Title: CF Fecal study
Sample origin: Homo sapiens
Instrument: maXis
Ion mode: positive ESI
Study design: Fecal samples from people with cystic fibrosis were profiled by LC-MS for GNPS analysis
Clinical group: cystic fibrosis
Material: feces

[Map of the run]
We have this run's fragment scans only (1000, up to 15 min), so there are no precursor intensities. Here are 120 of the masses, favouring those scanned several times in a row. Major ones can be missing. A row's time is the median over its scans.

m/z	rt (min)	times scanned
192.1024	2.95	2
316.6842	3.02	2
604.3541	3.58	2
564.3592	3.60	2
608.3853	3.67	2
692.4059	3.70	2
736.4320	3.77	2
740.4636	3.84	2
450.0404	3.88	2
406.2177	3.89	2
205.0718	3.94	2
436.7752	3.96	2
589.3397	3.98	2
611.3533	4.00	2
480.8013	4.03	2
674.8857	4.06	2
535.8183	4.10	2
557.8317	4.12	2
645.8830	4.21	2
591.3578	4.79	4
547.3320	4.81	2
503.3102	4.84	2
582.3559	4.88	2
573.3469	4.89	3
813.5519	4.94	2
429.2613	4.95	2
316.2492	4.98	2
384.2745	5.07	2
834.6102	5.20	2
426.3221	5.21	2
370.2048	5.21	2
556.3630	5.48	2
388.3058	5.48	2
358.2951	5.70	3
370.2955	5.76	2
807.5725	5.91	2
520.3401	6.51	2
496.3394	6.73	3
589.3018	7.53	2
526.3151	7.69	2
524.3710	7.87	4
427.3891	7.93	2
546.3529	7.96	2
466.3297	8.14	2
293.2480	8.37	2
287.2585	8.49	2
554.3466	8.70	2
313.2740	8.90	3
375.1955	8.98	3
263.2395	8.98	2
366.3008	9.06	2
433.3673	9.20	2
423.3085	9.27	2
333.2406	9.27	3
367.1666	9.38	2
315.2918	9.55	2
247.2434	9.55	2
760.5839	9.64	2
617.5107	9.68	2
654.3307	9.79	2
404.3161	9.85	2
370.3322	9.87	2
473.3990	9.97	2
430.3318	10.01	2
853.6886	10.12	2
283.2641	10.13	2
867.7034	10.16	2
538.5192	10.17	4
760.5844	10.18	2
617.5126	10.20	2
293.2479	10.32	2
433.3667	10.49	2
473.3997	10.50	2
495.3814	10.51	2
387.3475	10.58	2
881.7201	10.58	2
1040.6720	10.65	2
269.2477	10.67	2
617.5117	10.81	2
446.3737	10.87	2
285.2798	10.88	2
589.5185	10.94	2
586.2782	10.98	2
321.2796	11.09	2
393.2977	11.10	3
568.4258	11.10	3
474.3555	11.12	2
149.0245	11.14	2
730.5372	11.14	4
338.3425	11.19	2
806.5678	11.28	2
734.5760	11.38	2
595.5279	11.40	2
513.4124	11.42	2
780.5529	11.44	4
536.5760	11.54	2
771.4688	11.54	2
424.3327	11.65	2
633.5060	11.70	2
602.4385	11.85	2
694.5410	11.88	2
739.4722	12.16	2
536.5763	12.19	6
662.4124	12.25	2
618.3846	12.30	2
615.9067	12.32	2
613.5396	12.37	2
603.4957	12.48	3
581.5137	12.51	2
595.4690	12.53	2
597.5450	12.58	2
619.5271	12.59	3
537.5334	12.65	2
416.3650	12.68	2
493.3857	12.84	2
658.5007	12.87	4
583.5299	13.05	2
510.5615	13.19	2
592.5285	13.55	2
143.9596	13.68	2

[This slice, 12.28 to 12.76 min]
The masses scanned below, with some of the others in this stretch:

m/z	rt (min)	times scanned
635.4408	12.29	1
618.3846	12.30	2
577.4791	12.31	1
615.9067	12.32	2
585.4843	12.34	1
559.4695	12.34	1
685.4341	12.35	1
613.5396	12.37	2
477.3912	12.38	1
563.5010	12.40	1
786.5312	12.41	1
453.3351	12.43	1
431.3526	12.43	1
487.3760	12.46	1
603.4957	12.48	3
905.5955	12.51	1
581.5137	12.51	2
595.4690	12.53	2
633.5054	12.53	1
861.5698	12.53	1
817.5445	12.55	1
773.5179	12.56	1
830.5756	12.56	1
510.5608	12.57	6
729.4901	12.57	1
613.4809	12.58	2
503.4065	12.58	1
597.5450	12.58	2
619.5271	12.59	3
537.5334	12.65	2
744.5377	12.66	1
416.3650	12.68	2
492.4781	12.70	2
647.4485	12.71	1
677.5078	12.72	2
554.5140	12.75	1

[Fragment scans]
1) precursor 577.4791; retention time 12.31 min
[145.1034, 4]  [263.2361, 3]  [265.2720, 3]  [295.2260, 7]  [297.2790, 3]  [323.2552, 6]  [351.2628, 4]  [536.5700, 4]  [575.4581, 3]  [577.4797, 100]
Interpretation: Tentative composition C34H66NaO5+. A better scan would help confirm this. Estimated probability 0.72.
Fragment ions: m/z 297.2790 C19H37O2+; m/z 323.2552 C18H36NaO3+; m/z 577.4797 C34H66NaO5+ precursor

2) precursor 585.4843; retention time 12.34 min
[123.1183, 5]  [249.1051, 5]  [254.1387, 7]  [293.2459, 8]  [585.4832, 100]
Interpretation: Composition C36H66NaO4+; not identified further. Another ion of the same compound would help confirm this.

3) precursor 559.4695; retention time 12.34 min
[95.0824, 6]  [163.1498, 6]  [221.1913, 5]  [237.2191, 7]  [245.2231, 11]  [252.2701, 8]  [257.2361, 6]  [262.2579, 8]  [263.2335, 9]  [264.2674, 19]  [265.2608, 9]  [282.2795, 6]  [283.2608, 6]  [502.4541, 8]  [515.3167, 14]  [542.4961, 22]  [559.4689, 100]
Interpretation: Tentative composition C34H64NaO4+. Another ion of the same compound would help confirm this.

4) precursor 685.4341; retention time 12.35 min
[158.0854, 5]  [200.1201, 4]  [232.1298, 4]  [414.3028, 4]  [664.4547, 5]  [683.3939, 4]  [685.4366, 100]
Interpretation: [M+Na]+ of C42H63O4P; best candidate, uncertain: Tris(2,4-di-tert-butylphenyl)phosphate, CC(C)(C)c1ccc(OP(=O)(Oc2ccc(C(C)(C)C)cc2C(C)(C)C)Oc2ccc(C(C)(C)C)cc2C(C)(C)C)c(C(C)(C)C)c1. Another ion of the same compound would help confirm this. Estimated probability 0.62.
Fragment ions: m/z 200.1201 C14H16O+•; m/z 685.4366 C42H63NaO4P+ precursor

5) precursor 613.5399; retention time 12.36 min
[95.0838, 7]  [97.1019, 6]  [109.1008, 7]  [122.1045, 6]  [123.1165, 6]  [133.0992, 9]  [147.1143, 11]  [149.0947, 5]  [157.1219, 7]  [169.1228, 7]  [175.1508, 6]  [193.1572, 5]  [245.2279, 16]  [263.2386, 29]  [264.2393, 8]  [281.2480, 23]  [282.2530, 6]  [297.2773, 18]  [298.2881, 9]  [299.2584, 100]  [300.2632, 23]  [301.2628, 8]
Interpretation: Fragments with one fitting formula: 123.1165 C9H15+, 109.1008 C8H13+, 97.1019 C7H13+.

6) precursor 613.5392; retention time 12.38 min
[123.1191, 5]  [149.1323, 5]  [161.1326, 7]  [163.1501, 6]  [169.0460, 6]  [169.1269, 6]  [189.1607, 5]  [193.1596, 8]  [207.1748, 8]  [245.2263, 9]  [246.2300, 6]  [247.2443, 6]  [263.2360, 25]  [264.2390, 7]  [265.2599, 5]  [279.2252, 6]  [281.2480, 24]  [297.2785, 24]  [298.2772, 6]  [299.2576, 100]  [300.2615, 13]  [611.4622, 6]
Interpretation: Fragments with one fitting formula: 161.1326 C12H17+, 149.1323 C11H17+.

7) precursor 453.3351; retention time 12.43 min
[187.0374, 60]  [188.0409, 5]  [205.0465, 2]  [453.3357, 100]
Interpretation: Tentative composition C28H46NaO3+. Estimated probability 0.58.
Fragment ions: m/z 187.0374 C9H8NaO3+; m/z 453.3357 C28H46NaO3+ precursor
Candidates for C28H46O3 [M+Na]+, with the chance of each: 11% Cc1c(O)cc2c(c1C=O)OC(C)(CCCC(C)CCCC(C)CCCC(C)C)CC2; 10% Cc1cc(O)c(C=O)c2c1OC(C)(CCCC(C)CCCC(C)CCCC(C)C)CC2; 6% CC(=O)c1c(O)ccc2c1OC(C)(CCCC(C)CCCC(C)CCCC(C)C)CC2; 4% CC(=O)c1cc2c(cc1O)OC(C)(CCCC(C)CCCC(C)CCCC(C)C)CC2; 69% other

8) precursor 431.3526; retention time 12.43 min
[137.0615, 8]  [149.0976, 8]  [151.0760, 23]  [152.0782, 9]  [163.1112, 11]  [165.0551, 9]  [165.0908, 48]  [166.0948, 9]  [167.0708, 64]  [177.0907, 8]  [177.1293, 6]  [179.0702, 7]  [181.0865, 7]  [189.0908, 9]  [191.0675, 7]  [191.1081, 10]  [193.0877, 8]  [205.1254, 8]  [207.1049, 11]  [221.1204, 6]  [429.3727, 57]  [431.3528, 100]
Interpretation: Composition C28H47O3+; not identified further. A better scan would help confirm this. Estimated probability 0.95.
Fragment ions: m/z 151.0760 C9H11O2+; m/z 163.1112 C11H15O+; m/z 165.0551 C9H9O3+; m/z 165.0908 C10H13O2+; m/z 167.0708 C9H11O3+; m/z 177.0907 C11H13O2+; m/z 179.0702 C10H11O3+; m/z 181.0865 C10H13O3+; m/z 189.0908 C12H13O2+; m/z 191.1081 C12H15O2+; m/z 431.3528 C28H47O3+ precursor

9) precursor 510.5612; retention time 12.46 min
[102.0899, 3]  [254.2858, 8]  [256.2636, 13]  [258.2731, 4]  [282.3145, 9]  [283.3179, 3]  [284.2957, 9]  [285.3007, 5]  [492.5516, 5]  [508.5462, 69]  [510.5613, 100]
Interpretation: Composition C34H72NO+; not identified further.

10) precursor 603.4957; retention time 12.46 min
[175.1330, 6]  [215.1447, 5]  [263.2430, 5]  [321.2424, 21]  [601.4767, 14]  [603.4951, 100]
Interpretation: Tentatively 12-[(Z,12R)-12-hydroxyoctadec-9-enoyl]oxyoctadecanoic acid, CCCCCCC(O)CC=CCCCCCCCC(=O)OC(CCCCCC)CCCCCCCCCCC(=O)O or a related isomer (C36H68O5, [M+Na]+). Estimated probability 0.51. Class: Fatty Acyls. Another ion of the same compound would help confirm this.
Fragment ions: m/z 175.1330 C9H19O3+; m/z 215.1447 C15H19O+; m/z 603.4951 C36H68NaO5+ precursor

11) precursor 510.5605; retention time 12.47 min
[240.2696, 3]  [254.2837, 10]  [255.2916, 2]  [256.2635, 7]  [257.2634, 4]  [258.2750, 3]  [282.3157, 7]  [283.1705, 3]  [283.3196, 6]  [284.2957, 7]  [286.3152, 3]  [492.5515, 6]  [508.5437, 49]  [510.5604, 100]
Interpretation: Composition C34H72NO+; not identified further.

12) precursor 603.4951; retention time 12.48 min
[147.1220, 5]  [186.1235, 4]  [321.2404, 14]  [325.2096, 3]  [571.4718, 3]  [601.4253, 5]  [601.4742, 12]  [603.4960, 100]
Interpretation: Composition C36H68NaO5+; not identified further. A better scan would help confirm this.

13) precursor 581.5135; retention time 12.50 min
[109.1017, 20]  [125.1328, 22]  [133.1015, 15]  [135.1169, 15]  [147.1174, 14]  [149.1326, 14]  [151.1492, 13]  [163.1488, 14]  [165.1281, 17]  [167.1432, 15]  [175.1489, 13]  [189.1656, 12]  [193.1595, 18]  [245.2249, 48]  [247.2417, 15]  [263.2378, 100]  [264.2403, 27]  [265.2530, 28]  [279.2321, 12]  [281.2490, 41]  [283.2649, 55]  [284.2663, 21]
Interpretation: Elutes with scan 10, and together they fit one molecule, C36H68O5, as [M+Na]+ there and [M+H]+ here. Tentatively 12-[(Z,12R)-12-hydroxyoctadec-9-enoyl]oxyoctadecanoic acid, CCCCCCC(O)CC=CCCCCCCCC(=O)OC(CCCCCC)CCCCCCCCCCC(=O)O or a related isomer (C36H68O5, [M+H]+). Estimated probability 0.51. Class: Fatty Acyls.
Fragment ions: m/z 109.1017 C8H13+; m/z 125.1328 C9H17+; m/z 133.1015 C10H13+; m/z 135.1169 C10H15+; m/z 147.1174 C11H15+; m/z 149.1326 C11H17+; m/z 151.1492 C11H19+; m/z 163.1488 C12H19+; m/z 165.1281 C11H17O+; m/z 167.1432 C11H19O+; m/z 175.1489 C13H19+; m/z 193.1595 C13H21O+; m/z 245.2249 C18H29+; m/z 247.2417 C18H31+; m/z 263.2378 C18H31O+; m/z 265.2530 C18H33O+; m/z 279.2321 C18H31O2+; m/z 281.2490 C18H33O2+; m/z 283.2649 C18H35O2+
Candidates for C36H68O5 [M+H]+, with the chance of each: 24% 12-[(Z,12R)-12-hydroxyoctadec-9-enoyl]oxyoctadecanoic acid, CCCCCCC(O)CC=CCCCCCCCC(=O)OC(CCCCCC)CCCCCCCCCCC(=O)O; 76% other

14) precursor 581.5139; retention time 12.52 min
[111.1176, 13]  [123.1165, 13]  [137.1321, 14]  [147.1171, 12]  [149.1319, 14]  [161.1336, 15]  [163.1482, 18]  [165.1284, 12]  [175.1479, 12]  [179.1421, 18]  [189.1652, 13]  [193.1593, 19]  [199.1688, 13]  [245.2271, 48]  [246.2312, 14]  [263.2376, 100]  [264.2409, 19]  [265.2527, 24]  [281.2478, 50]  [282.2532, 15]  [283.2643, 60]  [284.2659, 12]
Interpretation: Comes out with scan 10, and the two masses fit one molecule, C36H68O5, as [M+Na]+ there and [M+H]+ here. Tentatively 12-[(Z,12R)-12-hydroxyoctadec-9-enoyl]oxyoctadecanoic acid, CCCCCCC(O)CC=CCCCCCCCC(=O)OC(CCCCCC)CCCCCCCCCCC(=O)O or a related isomer (C36H68O5, [M+H]+). Estimated probability 0.51. Class: Fatty Acyls.
Fragment ions: m/z 111.1176 C8H15+; m/z 123.1165 C9H15+; m/z 137.1321 C10H17+; m/z 147.1171 C11H15+; m/z 149.1319 C11H17+; m/z 161.1336 C12H17+; m/z 163.1482 C12H19+; m/z 165.1284 C11H17O+; m/z 175.1479 C13H19+; m/z 179.1421 C12H19O+; m/z 189.1652 C14H21+; m/z 193.1593 C13H21O+; m/z 199.1688 C12H23O2+; m/z 245.2271 C18H29+; m/z 263.2376 C18H31O+; m/z 265.2527 C18H33O+; m/z 281.2478 C18H33O2+; m/z 283.2643 C18H35O2+
Candidates for C36H68O5 [M+H]+, with the chance of each: 24% 12-[(Z,12R)-12-hydroxyoctadec-9-enoyl]oxyoctadecanoic acid, CCCCCCC(O)CC=CCCCCCCCC(=O)OC(CCCCCC)CCCCCCCCCCC(=O)O; 76% other

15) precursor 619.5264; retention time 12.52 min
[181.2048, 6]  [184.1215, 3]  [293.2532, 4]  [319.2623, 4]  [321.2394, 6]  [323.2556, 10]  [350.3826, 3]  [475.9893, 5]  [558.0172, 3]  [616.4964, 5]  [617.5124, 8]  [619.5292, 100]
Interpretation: Tentative composition C39H71O5+. A better scan would help confirm this.

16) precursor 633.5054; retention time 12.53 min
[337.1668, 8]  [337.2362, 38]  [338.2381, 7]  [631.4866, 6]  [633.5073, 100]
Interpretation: Tentative composition C37H70NaO6+. A better scan would help confirm this. Estimated probability 0.58.

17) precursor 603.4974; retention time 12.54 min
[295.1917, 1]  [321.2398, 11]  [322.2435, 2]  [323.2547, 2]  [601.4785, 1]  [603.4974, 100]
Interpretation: C36H68NaO5+; most likely C36H68O5 as [M+Na]+. No structure assigned. Estimated probability 0.85.
Fragment ions: m/z 295.1917 C17H27O4+; m/z 321.2398 C18H34NaO3+; m/z 323.2547 C18H36NaO3+; m/z 603.4974 C36H68NaO5+ precursor
Candidates for C36H68O5 [M+Na]+, with the chance of each: 25% 12-[(Z,12R)-12-hydroxyoctadec-9-enoyl]oxyoctadecanoic acid, CCCCCCC(O)CC=CCCCCCCCC(=O)OC(CCCCCC)CCCCCCCCCCC(=O)O; 7% [(Z,12R)-12-hydroxyoctadec-9-enoyl] 12-hydroxyoctadecanoate, CCCCCCC(O)CC=CCCCCCCCC(=O)OC(=O)CCCCCCCCCCC(O)CCCCCC; 68% other

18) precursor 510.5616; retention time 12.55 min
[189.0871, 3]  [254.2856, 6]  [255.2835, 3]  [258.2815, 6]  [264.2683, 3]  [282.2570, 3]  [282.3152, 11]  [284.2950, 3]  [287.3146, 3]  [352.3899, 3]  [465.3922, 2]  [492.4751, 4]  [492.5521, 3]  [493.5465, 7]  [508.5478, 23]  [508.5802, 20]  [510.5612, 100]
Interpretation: Composition C34H72NO+; not identified further. A better scan would help confirm this.

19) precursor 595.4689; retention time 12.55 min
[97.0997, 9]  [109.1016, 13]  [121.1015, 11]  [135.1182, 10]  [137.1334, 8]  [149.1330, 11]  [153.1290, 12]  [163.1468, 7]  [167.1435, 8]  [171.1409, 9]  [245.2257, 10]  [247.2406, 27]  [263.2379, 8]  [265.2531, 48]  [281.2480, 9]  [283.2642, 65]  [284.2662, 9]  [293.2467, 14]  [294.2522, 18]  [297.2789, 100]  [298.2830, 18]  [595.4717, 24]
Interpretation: Fragments with one fitting formula: 149.1330 C11H17+, 137.1334 C10H17+, 121.1015 C9H13+, 109.1016 C8H13+.

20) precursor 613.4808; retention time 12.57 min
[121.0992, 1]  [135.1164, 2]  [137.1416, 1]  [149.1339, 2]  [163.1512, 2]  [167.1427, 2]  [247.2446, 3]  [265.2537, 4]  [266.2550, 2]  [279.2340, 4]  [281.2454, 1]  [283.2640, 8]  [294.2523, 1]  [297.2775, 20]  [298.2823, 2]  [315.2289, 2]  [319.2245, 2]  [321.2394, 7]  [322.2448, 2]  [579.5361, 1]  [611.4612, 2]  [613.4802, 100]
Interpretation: Tentative composition C39H65O5+. A better scan would help confirm this. Estimated probability 0.50.
Fragment ions: m/z 135.1164 C10H15+; m/z 167.1427 C11H19O+; m/z 265.2537 C18H33O+; m/z 279.2340 C18H31O2+; m/z 283.2640 C18H35O2+; m/z 297.2775 C19H37O2+; m/z 613.4802 C39H65O5+ precursor

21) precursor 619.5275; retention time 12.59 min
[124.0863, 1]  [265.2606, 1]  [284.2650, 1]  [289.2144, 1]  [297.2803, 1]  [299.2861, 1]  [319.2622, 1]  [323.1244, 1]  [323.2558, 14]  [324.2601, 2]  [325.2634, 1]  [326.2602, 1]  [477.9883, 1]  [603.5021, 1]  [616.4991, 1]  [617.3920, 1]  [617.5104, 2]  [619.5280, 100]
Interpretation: Tentative composition C37H72NaO5+. Estimated probability 0.57.
Fragment ions: m/z 289.2144 C17H30NaO2+; m/z 297.2803 C19H37O2+; m/z 323.2558 C18H36NaO3+; m/z 619.5280 C37H72NaO5+ precursor

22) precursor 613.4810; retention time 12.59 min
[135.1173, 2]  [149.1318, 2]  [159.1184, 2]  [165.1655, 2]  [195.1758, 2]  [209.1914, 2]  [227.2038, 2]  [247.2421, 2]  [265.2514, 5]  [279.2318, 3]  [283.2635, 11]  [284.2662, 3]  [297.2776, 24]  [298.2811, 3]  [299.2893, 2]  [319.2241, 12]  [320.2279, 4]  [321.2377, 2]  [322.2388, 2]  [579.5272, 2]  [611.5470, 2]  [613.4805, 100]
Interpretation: Tentative composition C39H65O5+. A better scan would help confirm this. Estimated probability 0.76.
Fragment ions: m/z 135.1173 C10H15+; m/z 149.1318 C11H17+; m/z 195.1758 C13H23O+; m/z 209.1914 C14H25O+; m/z 247.2421 C18H31+; m/z 265.2514 C18H33O+; m/z 279.2318 C18H31O2+; m/z 283.2635 C18H35O2+; m/z 297.2776 C19H37O2+; m/z 613.4805 C39H65O5+ precursor

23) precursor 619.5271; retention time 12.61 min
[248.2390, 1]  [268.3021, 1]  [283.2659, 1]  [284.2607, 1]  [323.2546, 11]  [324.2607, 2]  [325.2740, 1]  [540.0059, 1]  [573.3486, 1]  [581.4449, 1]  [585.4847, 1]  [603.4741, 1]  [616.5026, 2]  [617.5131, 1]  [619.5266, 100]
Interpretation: Tentatively (18-methoxy-18-oxooctadecan-7-yl) 12-hydroxyoctadecanoate, CCCCCCC(O)CCCCCCCCCCC(=O)OC(CCCCCC)CCCCCCCCCCC(=O)OC or a related isomer (C37H72O5, [M+Na]+). Estimated probability 0.52. Class: Fatty Acyls. Another ion of the same compound would help confirm this.
Fragment ions: m/z 323.2546 C18H36NaO3+; m/z 619.5266 C37H72NaO5+ precursor

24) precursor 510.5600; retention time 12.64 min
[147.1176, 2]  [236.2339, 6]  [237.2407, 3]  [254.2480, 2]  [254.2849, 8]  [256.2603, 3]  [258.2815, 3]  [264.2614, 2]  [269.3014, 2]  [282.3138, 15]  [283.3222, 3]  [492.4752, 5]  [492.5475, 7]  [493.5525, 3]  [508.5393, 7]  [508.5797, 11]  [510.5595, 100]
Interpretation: Composition C34H72NO+; not identified further. A better scan would help confirm this.

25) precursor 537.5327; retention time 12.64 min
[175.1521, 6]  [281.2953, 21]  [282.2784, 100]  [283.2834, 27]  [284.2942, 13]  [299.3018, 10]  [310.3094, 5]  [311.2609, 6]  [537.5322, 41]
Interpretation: Tentatively N-[2-(hexadecanoylamino)ethyl]hexadecanamide, CCCCCCCCCCCCCCCC(=O)NCCNC(=O)CCCCCCCCCCCCCCC or a related isomer (C34H68N2O2, [M+H]+). Estimated probability 0.67. Class: Fatty Acyls.
Fragment ions: m/z 281.2953 C18H37N2+; m/z 282.2784 C18H36NO+; m/z 284.2942 C18H38NO+; m/z 310.3094 C20H40NO+; m/z 537.5322 C34H69N2O2+ precursor

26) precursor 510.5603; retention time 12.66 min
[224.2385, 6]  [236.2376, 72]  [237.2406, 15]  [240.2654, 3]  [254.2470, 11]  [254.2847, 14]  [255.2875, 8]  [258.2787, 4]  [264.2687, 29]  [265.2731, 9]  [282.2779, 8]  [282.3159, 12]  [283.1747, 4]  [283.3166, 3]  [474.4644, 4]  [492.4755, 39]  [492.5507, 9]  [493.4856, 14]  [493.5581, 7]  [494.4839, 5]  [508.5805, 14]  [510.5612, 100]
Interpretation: Tentative composition C34H72NO+. A better scan would help confirm this.

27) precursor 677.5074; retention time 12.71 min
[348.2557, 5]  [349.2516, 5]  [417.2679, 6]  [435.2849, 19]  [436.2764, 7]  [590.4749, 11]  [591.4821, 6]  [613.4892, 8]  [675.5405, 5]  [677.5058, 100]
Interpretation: C37H70N2NaO7+; most likely C37H70N2O7 as [M+Na]+. No structure assigned. Estimated probability 0.93. Class: Carboxylic acids and derivatives. A better scan would help confirm this.
Fragment ions: m/z 435.2849 C22H40N2NaO5+; m/z 677.5058 C37H70N2NaO7+ precursor
Candidates for C37H70N2O7 [M+Na]+, with the chance of each: 43% CC(C)CCCCCCCCCCCC(=O)OC(CCCCCCCCCCCC(C)C)CC(=O)NCC(=O)NC(CO)C(=O)O; 6% NAGlySer 15:0/17:0, CCCCCCCCCCCCCCC(=O)OC(CCCCCCCC)CCCCCCCC(=O)NCC(=O)NC(CO)C(=O)O; 4% CCCC(C)CCCCCCCCCC(CC(=O)NCC(=O)NC(CO)C(=O)O)OC(=O)CCCCCCCCCCCC(C)C; 47% other

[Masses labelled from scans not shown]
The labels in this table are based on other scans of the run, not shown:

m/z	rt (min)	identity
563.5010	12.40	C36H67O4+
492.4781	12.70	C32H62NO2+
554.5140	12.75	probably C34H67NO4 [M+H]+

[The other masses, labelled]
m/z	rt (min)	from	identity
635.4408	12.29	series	likely a PEG-type polymer or detergent, one of a series with steps of C2H4O
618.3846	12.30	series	likely a PEG-type polymer or detergent, one of a series with steps of C2H4O
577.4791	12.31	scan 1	tentatively C34H66NaO5+
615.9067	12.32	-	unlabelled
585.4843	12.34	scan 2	probably C36H66NaO4+
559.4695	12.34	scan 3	tentatively C34H64NaO4+
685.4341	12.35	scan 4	tentatively Tris(2,4-di-tert-butylphenyl)phosphate, C42H63O4P [M+Na]+, usually a lab contaminant
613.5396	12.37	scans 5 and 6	unlabelled
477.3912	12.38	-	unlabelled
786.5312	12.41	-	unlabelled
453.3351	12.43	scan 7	tentatively C28H46NaO3+
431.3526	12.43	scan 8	probably C28H47O3+
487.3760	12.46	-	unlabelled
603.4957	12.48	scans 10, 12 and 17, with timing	probably [M+Na]+ of the molecule that gives 581.5137 (C36H68O5)
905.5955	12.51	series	likely a PEG-type polymer or detergent, one of a series with steps of C2H4O
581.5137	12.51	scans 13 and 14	tentatively 12-[(Z,12R)-12-hydroxyoctadec-9-enoyl]oxyoctadecanoic acid or an isomer, C36H68O5 [M+H]+
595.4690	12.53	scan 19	unlabelled
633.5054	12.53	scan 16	tentatively C37H70NaO6+
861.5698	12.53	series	likely a PEG-type polymer or detergent, one of a series with steps of C2H4O
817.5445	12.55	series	likely a PEG-type polymer or detergent, one of a series with steps of C2H4O
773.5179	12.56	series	likely a PEG-type polymer or detergent, one of a series with steps of C2H4O
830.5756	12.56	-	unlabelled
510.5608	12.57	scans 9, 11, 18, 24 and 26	probably C34H72NO+
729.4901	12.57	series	likely a PEG-type polymer or detergent, one of a series with steps of C2H4O
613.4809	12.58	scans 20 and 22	tentatively C39H65O5+
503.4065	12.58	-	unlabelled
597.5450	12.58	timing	probably [M+H]+ of the molecule that gives 619.5271 (C37H72O5)
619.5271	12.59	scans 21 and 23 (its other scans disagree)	tentatively (18-methoxy-18-oxooctadecan-7-yl) 12-hydroxyoctadecanoate or an isomer, C37H72O5 [M+Na]+
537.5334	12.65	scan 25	tentatively N-[2-(hexadecanoylamino)ethyl]hexadecanamide or an isomer, C34H68N2O2 [M+H]+, usually a lab contaminant
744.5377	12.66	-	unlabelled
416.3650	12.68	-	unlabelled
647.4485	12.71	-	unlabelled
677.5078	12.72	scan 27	probably C37H70N2O7 [M+Na]+

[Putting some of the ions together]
- At 12.51 min, 2 masses probably come from one molecule, tentatively 12-[(Z,12R)-12-hydroxyoctadec-9-enoyl]oxyoctadecanoic acid or an isomer (C36H68O5): 581.5137 [M+H]+ and 603.4957 [M+Na]+.
- At 12.59 min, 2 masses probably come from one molecule, tentatively (18-methoxy-18-oxooctadecan-7-yl) 12-hydroxyoctadecanoate or an isomer (C37H72O5): 619.5271 [M+Na]+ and 597.5450 [M+H]+.